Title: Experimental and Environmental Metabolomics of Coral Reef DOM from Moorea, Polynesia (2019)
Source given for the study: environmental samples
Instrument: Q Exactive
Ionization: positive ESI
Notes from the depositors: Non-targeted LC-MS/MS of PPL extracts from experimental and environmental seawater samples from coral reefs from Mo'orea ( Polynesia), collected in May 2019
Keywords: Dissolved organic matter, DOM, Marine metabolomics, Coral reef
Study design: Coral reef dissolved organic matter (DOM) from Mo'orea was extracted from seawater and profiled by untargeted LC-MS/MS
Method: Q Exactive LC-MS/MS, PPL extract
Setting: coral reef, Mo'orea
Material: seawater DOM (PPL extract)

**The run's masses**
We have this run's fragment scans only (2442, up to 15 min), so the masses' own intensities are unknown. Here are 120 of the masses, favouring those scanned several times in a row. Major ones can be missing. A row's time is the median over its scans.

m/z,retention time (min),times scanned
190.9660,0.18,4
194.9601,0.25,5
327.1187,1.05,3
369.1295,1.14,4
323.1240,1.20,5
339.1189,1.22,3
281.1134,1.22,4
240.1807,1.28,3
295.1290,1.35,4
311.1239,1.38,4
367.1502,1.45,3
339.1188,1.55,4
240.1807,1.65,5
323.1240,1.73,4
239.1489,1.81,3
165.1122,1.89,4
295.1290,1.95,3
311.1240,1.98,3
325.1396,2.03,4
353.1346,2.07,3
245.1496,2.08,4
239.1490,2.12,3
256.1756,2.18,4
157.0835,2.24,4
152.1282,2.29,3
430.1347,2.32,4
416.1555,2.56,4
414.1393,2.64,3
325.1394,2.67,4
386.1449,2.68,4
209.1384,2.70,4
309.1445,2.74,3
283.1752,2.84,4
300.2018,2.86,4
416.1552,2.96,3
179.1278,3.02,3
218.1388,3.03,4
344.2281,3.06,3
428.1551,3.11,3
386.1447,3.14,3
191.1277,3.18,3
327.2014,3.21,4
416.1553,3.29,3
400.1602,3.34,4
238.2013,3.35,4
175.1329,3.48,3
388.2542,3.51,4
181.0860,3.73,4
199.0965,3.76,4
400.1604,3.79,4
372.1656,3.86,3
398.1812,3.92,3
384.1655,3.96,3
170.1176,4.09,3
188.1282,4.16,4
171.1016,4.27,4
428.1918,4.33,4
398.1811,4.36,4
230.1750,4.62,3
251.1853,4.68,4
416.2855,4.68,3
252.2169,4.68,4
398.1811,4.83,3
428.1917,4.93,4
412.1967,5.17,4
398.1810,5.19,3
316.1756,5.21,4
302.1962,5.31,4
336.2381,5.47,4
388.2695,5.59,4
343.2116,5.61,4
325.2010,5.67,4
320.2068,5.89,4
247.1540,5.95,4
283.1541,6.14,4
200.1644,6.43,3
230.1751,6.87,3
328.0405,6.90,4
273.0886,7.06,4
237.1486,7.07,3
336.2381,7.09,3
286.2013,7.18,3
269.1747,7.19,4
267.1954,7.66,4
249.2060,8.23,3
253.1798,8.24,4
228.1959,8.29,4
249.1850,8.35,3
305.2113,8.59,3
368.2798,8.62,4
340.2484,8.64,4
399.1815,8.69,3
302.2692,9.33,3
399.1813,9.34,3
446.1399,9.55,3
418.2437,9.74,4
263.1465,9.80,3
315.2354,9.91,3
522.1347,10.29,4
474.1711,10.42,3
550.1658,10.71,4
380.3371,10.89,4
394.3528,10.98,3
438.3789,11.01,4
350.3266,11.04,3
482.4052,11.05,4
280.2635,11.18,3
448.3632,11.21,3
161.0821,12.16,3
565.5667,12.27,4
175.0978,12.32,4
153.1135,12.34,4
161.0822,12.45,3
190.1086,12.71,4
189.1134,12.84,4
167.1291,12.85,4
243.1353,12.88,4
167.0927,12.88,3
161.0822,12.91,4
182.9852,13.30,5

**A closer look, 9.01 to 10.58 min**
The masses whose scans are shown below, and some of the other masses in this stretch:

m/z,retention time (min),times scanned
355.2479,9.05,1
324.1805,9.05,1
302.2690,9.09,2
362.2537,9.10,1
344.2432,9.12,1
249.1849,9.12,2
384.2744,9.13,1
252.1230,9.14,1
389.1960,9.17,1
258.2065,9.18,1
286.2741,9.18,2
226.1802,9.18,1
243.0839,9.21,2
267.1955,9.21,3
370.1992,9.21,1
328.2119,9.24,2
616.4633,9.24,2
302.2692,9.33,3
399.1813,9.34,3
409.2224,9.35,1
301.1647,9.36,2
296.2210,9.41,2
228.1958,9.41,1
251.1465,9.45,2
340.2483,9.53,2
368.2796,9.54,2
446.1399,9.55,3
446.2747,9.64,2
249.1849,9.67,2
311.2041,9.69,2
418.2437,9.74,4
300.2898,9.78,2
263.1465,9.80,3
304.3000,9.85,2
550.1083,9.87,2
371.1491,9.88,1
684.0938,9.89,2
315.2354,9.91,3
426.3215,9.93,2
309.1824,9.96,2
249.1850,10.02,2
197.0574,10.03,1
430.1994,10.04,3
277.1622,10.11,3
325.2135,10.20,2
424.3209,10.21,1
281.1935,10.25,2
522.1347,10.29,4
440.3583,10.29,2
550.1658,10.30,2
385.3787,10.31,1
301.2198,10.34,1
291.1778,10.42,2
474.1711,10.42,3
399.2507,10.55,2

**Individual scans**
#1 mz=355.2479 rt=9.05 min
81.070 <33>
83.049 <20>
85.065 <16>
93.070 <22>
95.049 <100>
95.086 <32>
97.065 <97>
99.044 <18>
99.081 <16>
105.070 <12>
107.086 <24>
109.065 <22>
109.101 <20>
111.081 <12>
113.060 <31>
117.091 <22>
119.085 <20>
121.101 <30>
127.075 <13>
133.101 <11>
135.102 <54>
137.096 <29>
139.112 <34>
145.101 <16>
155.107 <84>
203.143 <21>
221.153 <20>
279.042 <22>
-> C20H35O5+; most likely C20H34O5 as [M+H]+. No structure assigned. (p = 0.78).
Peak formulas, by exact mass: 81.070 = C6H9+; 83.049 = C5H7O+; 85.065 = C5H9O+; 93.070 = C7H9+; 95.049 = C6H7O+; 95.086 = C7H11+; 97.065 = C6H9O+; 99.044 = C5H7O2+; 99.081 = C6H11O+; 105.070 = C8H9+; 107.086 = C8H11+; 109.065 = C7H9O+; 109.101 = C8H13+; 111.081 = C7H11O+; 113.060 = C6H9O2+; 117.091 = C6H13O2+; 119.085 = C9H11+; 121.101 = C9H13+; 127.075 = C7H11O2+; 133.101 = C10H13+; 135.102 = C6H15O3+; 137.096 = C9H13O+; 139.112 = C9H15O+; 145.101 = C11H13+; 155.107 = C9H15O2+; 221.153 = C14H21O2+

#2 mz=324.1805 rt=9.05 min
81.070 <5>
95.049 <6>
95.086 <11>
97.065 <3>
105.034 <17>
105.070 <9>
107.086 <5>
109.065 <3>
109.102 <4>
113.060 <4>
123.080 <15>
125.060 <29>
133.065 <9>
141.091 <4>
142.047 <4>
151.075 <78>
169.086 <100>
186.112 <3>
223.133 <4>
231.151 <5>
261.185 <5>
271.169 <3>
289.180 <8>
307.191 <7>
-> C17H26NO5+; most likely C17H22O5 as [M+NH4]+. No structure assigned. (p = 0.91).
Peak formulas, by exact mass: 81.070 = C6H9+; 95.049 = C6H7O+; 95.086 = C7H11+; 105.034 = C7H5O+; 105.070 = C8H9+; 107.086 = C8H11+; 109.102 = C8H13+; 123.080 = C8H11O+; 125.060 = C7H9O2+; 133.065 = C9H9O+; 151.075 = C9H11O2+; 169.086 = C9H13O3+

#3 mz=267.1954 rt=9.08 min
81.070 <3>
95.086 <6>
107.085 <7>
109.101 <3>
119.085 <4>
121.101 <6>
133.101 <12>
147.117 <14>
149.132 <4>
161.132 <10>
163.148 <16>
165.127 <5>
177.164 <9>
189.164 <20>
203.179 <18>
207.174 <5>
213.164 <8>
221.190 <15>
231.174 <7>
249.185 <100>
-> Level 3: related to the [M+H-H2O]+ ion of 12,15-dihydroxy-7-methyl-8-oxabicyclo[11.3.0]hexadeca-2,10-dien-9-one, CC1CCCC=CC2CC(O)CC2C(O)C=CC(=O)O1, with +H4 (+4.0313 Da). 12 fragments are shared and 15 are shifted. Ion formula C16H27O3+. Reads as four more hydrogens. The scaffold is a hypothesis.
Peak formulas, by exact mass: 81.070 = C6H9+; 95.086 = C7H11+; 107.085 = C8H11+; 109.101 = C8H13+; 119.085 = C9H11+; 121.101 = C9H13+; 133.101 = C10H13+; 147.117 = C11H15+; 149.132 = C11H17+; 161.132 = C12H17+; 163.148 = C12H19+; 177.164 = C13H21+ loss of C3H6O3; 189.164 = C14H21+ loss of C2H6O3; 203.179 = C15H23+ loss of CH2O2 + H2O; 207.174 = C14H23O+ loss of C2H4O2; 213.164 = C16H21+ loss of 3 H2O; 221.190 = C15H25O+ loss of CH2O2; 231.174 = C16H23O+ loss of 2 H2O; 249.185 = C16H25O2+ loss of H2O

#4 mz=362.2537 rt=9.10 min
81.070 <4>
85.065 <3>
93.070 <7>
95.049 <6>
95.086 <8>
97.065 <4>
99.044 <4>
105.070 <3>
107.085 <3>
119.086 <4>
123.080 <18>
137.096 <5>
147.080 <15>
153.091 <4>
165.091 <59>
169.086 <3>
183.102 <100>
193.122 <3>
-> C18H36NO6+; most likely C18H32O6 as [M+NH4]+. No structure assigned. (p = 0.98).
Peak formulas, by exact mass: 93.070 = C7H9+; 95.049 = C6H7O+; 95.086 = C7H11+; 97.065 = C6H9O+; 123.080 = C8H11O+; 137.096 = C9H13O+; 147.080 = C10H11O+; 153.091 = C9H13O2+; 165.091 = C10H13O2+; 183.102 = C10H15O3+

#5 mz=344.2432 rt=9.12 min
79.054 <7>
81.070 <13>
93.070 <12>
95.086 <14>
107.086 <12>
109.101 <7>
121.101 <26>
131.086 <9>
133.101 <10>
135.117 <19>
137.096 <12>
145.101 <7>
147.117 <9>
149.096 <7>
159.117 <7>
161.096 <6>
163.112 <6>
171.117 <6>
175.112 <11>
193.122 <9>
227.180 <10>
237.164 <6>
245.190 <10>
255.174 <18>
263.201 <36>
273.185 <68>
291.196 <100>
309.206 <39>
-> C18H34NO5+; most likely C18H30O5 as [M+NH4]+. No structure assigned. (p = 0.98).
Peak formulas, by exact mass: 79.054 = C6H7+; 81.070 = C6H9+; 93.070 = C7H9+; 95.086 = C7H11+; 107.086 = C8H11+; 109.101 = C8H13+; 121.101 = C9H13+; 131.086 = C10H11+; 133.101 = C10H13+; 135.117 = C10H15+; 137.096 = C9H13O+; 145.101 = C11H13+; 147.117 = C11H15+; 149.096 = C10H13O+; 159.117 = C12H15+; 161.096 = C11H13O+; 163.112 = C11H15O+; 171.117 = C13H15+; 175.112 = C12H15O+; 227.180 = C17H23+; 245.190 = C17H25O+; 255.174 = C18H23O+; 263.201 = C17H27O2+; 273.185 = C18H25O2+; 291.196 = C18H27O3+ loss of 2 H2O + NH3; 309.206 = C18H29O4+ loss of H2O + NH3

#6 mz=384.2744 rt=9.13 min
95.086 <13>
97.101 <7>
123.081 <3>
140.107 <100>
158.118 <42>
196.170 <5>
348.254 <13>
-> C21H38NO5+; most likely C21H37NO5 as [M+H]+. No structure assigned. (p = 0.98).
Peak formulas, by exact mass: 95.086 = C7H11+; 97.101 = C7H13+; 140.107 = C8H14NO+; 158.118 = C8H16NO2+; 196.170 = C12H22NO+; 348.254 = C21H34NO3+ loss of 2 H2O
Possible structures for C21H37NO5 [M+H]+ (probability): O=C(O)CCCCCCCCCCCC(=O)NCC1CCC(C(=O)O)CC1 (in silico) 0.12; not listed 0.88

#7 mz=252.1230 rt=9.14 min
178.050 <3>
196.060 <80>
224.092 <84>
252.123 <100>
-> Composition C13H18NO4+; not identified further. (p = 1.00). Class: Pyridines and derivatives.
Peak formulas, by exact mass: 196.060 = C9H10NO4+ loss of C4H8; 224.092 = C11H14NO4+ loss of C2H4; 252.123 = precursor

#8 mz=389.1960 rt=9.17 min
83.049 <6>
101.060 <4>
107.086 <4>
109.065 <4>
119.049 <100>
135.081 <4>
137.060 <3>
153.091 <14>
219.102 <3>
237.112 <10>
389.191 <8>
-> Composition C22H29O6+; not identified further. (p = 0.98).
Peak formulas, by exact mass: 83.049 = C5H7O+; 101.060 = C5H9O2+; 107.086 = C8H11+; 119.049 = C8H7O+; 153.091 = C9H13O2+; 237.112 = C13H17O4+

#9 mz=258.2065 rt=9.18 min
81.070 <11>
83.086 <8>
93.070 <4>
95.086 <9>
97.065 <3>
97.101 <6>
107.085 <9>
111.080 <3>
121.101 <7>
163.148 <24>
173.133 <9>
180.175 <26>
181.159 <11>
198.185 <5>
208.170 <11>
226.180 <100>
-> Composition C14H28NO3+; not identified further. (p = 1.00).
Peak formulas, by exact mass: 81.070 = C6H9+; 83.086 = C6H11+; 93.070 = C7H9+; 95.086 = C7H11+; 97.101 = C7H13+; 107.085 = C8H11+; 121.101 = C9H13+; 163.148 = C12H19+; 173.133 = C13H17+; 180.175 = C12H22N+ loss of C2H6O3; 181.159 = C12H21O+ loss of C2H7NO2; 198.185 = C12H24NO+ loss of C2H4O2; 208.170 = C13H22NO+; 226.180 = C13H24NO2+ loss of CH4O

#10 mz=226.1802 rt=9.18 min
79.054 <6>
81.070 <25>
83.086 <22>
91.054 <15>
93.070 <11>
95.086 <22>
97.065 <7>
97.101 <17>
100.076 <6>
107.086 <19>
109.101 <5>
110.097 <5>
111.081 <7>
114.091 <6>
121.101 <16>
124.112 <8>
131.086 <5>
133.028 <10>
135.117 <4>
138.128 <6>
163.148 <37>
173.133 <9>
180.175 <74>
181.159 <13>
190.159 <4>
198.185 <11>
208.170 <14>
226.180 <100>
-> Level 3: related to the [M+H-H2O]+ ion of Brassylic acid, O=C(O)CCCCCCCCCCCC(=O)O, with +HN -O (-0.9840 Da). (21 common, 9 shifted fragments) That gives C13H24NO2+. Probably O replaced by NH (such as acid to amide); the site is not known. The link is tentative.
Peak formulas, by exact mass: 79.054 = C6H7+; 81.070 = C6H9+; 83.086 = C6H11+; 91.054 = C7H7+; 93.070 = C7H9+; 95.086 = C7H11+; 97.065 = C6H9O+; 97.101 = C7H13+; 100.076 = C5H10NO+; 107.086 = C8H11+; 109.101 = C8H13+; 110.097 = C7H12N+; 111.081 = C7H11O+; 114.091 = C6H12NO+; 121.101 = C9H13+; 124.112 = C8H14N+; 131.086 = C10H11+; 135.117 = C10H15+ loss of C3H9NO2; 138.128 = C9H16N+ loss of C4H8O2; 163.148 = C12H19+ loss of CH5NO2; 173.133 = C13H17+ loss of 2 H2O + NH3; 180.175 = C12H22N+ loss of CH2O2; 181.159 = C12H21O+ loss of CH3NO; 190.159 = C13H20N+ loss of 2 H2O; 208.170 = C13H22NO+ loss of H2O; 226.180 = precursor

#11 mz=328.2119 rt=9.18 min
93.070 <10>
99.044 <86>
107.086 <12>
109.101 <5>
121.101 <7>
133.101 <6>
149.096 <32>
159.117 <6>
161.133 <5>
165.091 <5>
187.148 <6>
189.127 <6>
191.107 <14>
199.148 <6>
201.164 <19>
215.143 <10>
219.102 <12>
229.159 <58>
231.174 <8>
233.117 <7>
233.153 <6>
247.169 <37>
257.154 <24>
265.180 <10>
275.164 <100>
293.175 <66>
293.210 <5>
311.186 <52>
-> C17H30NO5+; most likely C17H26O5 as [M+NH4]+. No structure assigned. (p = 0.98).
Peak formulas, by exact mass: 93.070 = C7H9+; 99.044 = C5H7O2+; 107.086 = C8H11+; 109.101 = C8H13+; 121.101 = C9H13+; 133.101 = C10H13+; 149.096 = C10H13O+; 159.117 = C12H15+; 161.133 = C12H17+; 165.091 = C10H13O2+; 187.148 = C14H19+; 199.148 = C15H19+; 201.164 = C15H21+; 215.143 = C15H19O+; 229.159 = C16H21O+; 231.174 = C16H23O+; 233.117 = C14H17O3+; 233.153 = C15H21O2+; 247.169 = C16H23O2+; 257.154 = C17H21O2+; 265.180 = C16H25O3+ loss of CH5NO2; 275.164 = C17H23O3+ loss of 2 H2O + NH3; 293.175 = C17H25O4+ loss of H2O + NH3; 311.186 = C17H27O5+ loss of NH3

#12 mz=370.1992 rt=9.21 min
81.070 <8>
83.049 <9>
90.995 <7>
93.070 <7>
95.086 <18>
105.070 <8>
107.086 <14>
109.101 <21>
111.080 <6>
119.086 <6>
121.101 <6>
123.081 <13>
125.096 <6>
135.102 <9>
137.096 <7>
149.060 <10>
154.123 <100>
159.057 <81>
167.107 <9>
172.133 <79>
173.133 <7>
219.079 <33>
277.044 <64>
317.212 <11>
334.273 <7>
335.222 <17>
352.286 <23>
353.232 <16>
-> Composition C20H29NNaO4+; not identified further. Another ion of the same compound would help confirm this. (p = 0.95).
Peak formulas, by exact mass: 81.070 = C6H9+; 83.049 = C5H7O+; 93.070 = C7H9+; 95.086 = C7H11+; 105.070 = C8H9+; 107.086 = C8H11+; 109.101 = C8H13+; 111.080 = C7H11O+; 119.086 = C9H11+; 121.101 = C9H13+; 123.081 = C8H11O+; 125.096 = C8H13O+; 135.102 = C6H15O3+; 137.096 = C9H13O+; 149.060 = C9H9O2+; 154.123 = C9H16NO+; 167.107 = C10H15O2+; 172.133 = C9H18NO2+; 173.133 = C13H17+; 317.212 = C20H29O3+ loss of NNaO

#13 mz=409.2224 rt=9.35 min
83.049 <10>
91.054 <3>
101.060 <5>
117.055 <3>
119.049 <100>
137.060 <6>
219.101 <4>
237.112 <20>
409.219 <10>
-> C22H33O7+; most likely C22H32O7 as [M+H]+. No structure assigned. (p = 0.72).
Peak formulas, by exact mass: 83.049 = C5H7O+; 101.060 = C5H9O2+; 119.049 = C8H7O+; 137.060 = C8H9O2+; 237.112 = C13H17O4+; 409.219 = precursor

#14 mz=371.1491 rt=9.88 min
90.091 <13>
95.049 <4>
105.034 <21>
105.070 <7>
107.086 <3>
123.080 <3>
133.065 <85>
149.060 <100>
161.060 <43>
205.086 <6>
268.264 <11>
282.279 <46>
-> Composition C21H23O6+; not identified further. (p = 0.95).
Peak formulas, by exact mass: 105.034 = C7H5O+; 105.070 = C8H9+; 133.065 = C9H9O+; 149.060 = C9H9O2+; 161.060 = C10H9O2+; 205.086 = C12H13O3+

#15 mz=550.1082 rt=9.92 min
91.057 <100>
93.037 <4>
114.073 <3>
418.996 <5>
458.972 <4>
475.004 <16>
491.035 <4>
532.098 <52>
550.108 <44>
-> Best formula C17H18F3N9O7S as [M+H]+; not identified further.
Peak formulas, by exact mass: 91.057 = C4H11S+; 93.037 = C3H9OS+; 418.996 = C10H5F2N8O7S+; 532.098 = C17H17F3N9O6S+ loss of H2O; 550.108 = precursor

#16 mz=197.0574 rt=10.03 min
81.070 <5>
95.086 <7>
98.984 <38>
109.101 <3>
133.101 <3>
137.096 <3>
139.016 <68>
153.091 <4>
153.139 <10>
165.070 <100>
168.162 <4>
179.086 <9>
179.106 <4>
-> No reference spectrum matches. No formula scored well.

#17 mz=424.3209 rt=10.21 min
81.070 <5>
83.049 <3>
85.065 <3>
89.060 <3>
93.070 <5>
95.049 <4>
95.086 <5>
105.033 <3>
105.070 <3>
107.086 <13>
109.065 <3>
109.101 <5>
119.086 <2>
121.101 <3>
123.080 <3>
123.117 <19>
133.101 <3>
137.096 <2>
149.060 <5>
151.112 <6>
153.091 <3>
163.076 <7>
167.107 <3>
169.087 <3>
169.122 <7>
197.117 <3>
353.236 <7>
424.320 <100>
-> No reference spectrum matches. Formula candidates: C28H42NO2+, score 0.87. If C28H42NO2+: fragment formulas: 169.122 C10H17O2+, 167.107 C10H15O2+, 163.076 C10H11O2+, 153.091 C9H13O2+, 151.112 C10H15O+, 149.060 C9H9O2+, 137.096 C9H13O+, 133.101 C10H13+, 123.117 C9H15+, 123.080 C8H11O+, 121.101 C9H13+, 119.086 C9H11+, 109.101 C8H13+, 109.065 C7H9O+, 107.086 C8H11+, 105.070 C8H9+, 105.033 C7H5O+, 95.086 C7H11+, 95.049 C6H7O+, 93.070 C7H9+, 85.065 C5H9O+, 83.049 C5H7O+, 81.070 C6H9+.

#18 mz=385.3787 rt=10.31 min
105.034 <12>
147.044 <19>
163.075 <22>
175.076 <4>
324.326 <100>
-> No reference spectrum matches. Formula candidates: C23H49N2O2+, score 0.87. If right, neutral C23H48N2O2, [M+H]+.

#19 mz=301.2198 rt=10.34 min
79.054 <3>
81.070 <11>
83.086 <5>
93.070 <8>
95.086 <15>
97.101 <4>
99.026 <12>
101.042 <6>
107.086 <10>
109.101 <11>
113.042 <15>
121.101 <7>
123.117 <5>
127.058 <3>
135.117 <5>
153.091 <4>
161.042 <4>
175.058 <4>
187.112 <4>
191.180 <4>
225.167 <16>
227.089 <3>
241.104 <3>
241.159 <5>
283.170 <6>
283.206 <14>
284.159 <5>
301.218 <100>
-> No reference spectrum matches. Formula candidates: C17H33O2S+, score 0.86. If C17H33O2S+: peaks explained: 225.167 C14H25S+, 191.180 C14H23+, 153.091 C9H13O2+, 135.117 C10H15+, 127.058 C7H11S+, 123.117 C9H15+, 121.101 C9H13+, 113.042 C6H9S+, 109.101 C8H13+, 107.086 C8H11+, 101.042 C5H9S+, 99.026 C5H7S+, 97.101 C7H13+, 95.086 C7H11+, 93.070 C7H9+, 83.086 C6H11+, 81.070 C6H9+, 79.054 C6H7+.

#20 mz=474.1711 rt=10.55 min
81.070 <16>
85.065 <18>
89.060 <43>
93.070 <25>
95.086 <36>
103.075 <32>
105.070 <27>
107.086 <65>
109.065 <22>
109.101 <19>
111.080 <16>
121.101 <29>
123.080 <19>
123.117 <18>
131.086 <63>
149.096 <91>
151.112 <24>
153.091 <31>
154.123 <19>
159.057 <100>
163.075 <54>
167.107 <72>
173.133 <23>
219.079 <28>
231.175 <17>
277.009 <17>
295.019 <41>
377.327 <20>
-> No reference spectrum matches. Formula candidates: C25H30Cl2N3O2+, score 0.20. Small ions: 173.133 C13H17+, 167.107 C10H15O2+, 154.123 C9H16NO+, 153.091 C9H13O2+, 151.112 C10H15O+, 149.096 C10H13O+, 131.086 C10H11+, 123.117 C9H15+, 123.080 C8H11O+, 121.101 C9H13+, 111.080 C7H11O+, 109.101 C8H13+, 109.065 C7H9O+, 107.086 C8H11+, 105.070 C8H9+, 103.075 C5H11O2+, 95.086 C7H11+, 93.070 C7H9+, 89.060 C4H9O2+, 85.065 C5H9O+, 81.070 C6H9+. Possible markers: 89.060 (polyethylene glycol unit).

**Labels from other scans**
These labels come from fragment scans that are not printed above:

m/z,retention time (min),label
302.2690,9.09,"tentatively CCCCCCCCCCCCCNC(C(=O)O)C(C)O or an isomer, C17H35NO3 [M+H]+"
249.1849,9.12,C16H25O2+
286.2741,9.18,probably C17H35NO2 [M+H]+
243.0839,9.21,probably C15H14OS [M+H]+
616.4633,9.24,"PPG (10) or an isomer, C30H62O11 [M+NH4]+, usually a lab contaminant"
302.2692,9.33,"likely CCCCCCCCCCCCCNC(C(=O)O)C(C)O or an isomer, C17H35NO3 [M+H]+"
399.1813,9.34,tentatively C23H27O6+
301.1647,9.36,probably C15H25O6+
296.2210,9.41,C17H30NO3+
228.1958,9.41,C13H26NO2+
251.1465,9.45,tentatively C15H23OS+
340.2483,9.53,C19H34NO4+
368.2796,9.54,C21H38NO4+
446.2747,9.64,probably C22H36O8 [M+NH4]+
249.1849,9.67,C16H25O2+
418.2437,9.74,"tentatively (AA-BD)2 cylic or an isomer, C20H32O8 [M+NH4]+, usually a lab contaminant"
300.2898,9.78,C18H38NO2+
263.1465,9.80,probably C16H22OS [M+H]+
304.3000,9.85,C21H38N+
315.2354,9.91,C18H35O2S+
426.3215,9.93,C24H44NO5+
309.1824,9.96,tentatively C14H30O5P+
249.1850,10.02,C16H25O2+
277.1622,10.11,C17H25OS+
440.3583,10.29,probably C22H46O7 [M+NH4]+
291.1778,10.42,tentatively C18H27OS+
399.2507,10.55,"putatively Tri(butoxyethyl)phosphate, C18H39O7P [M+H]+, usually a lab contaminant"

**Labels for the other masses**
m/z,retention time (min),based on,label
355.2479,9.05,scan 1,probably C20H34O5 [M+H]+
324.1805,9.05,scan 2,probably C17H22O5 [M+NH4]+
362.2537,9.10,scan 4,probably C18H32O6 [M+NH4]+
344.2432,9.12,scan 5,probably C18H30O5 [M+NH4]+
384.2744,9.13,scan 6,probably C21H37NO5 [M+H]+
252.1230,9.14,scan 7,C13H18NO4+
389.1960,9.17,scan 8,C22H29O6+
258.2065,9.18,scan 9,C14H28NO3+
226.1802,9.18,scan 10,C13H24NO2+
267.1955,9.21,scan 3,C16H27O3+
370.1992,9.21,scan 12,probably C20H29NNaO4+
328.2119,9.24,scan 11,probably C17H26O5 [M+NH4]+
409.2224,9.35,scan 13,probably C22H32O7 [M+H]+
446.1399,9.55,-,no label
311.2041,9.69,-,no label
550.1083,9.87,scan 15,probably C17H18F3N9O7S [M+H]+
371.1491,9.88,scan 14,C21H23O6+
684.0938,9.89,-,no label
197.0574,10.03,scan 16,no label
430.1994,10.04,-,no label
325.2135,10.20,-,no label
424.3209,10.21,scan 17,no label
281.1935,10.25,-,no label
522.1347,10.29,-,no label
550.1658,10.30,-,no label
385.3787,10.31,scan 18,no label
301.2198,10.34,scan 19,no label
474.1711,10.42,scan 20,no label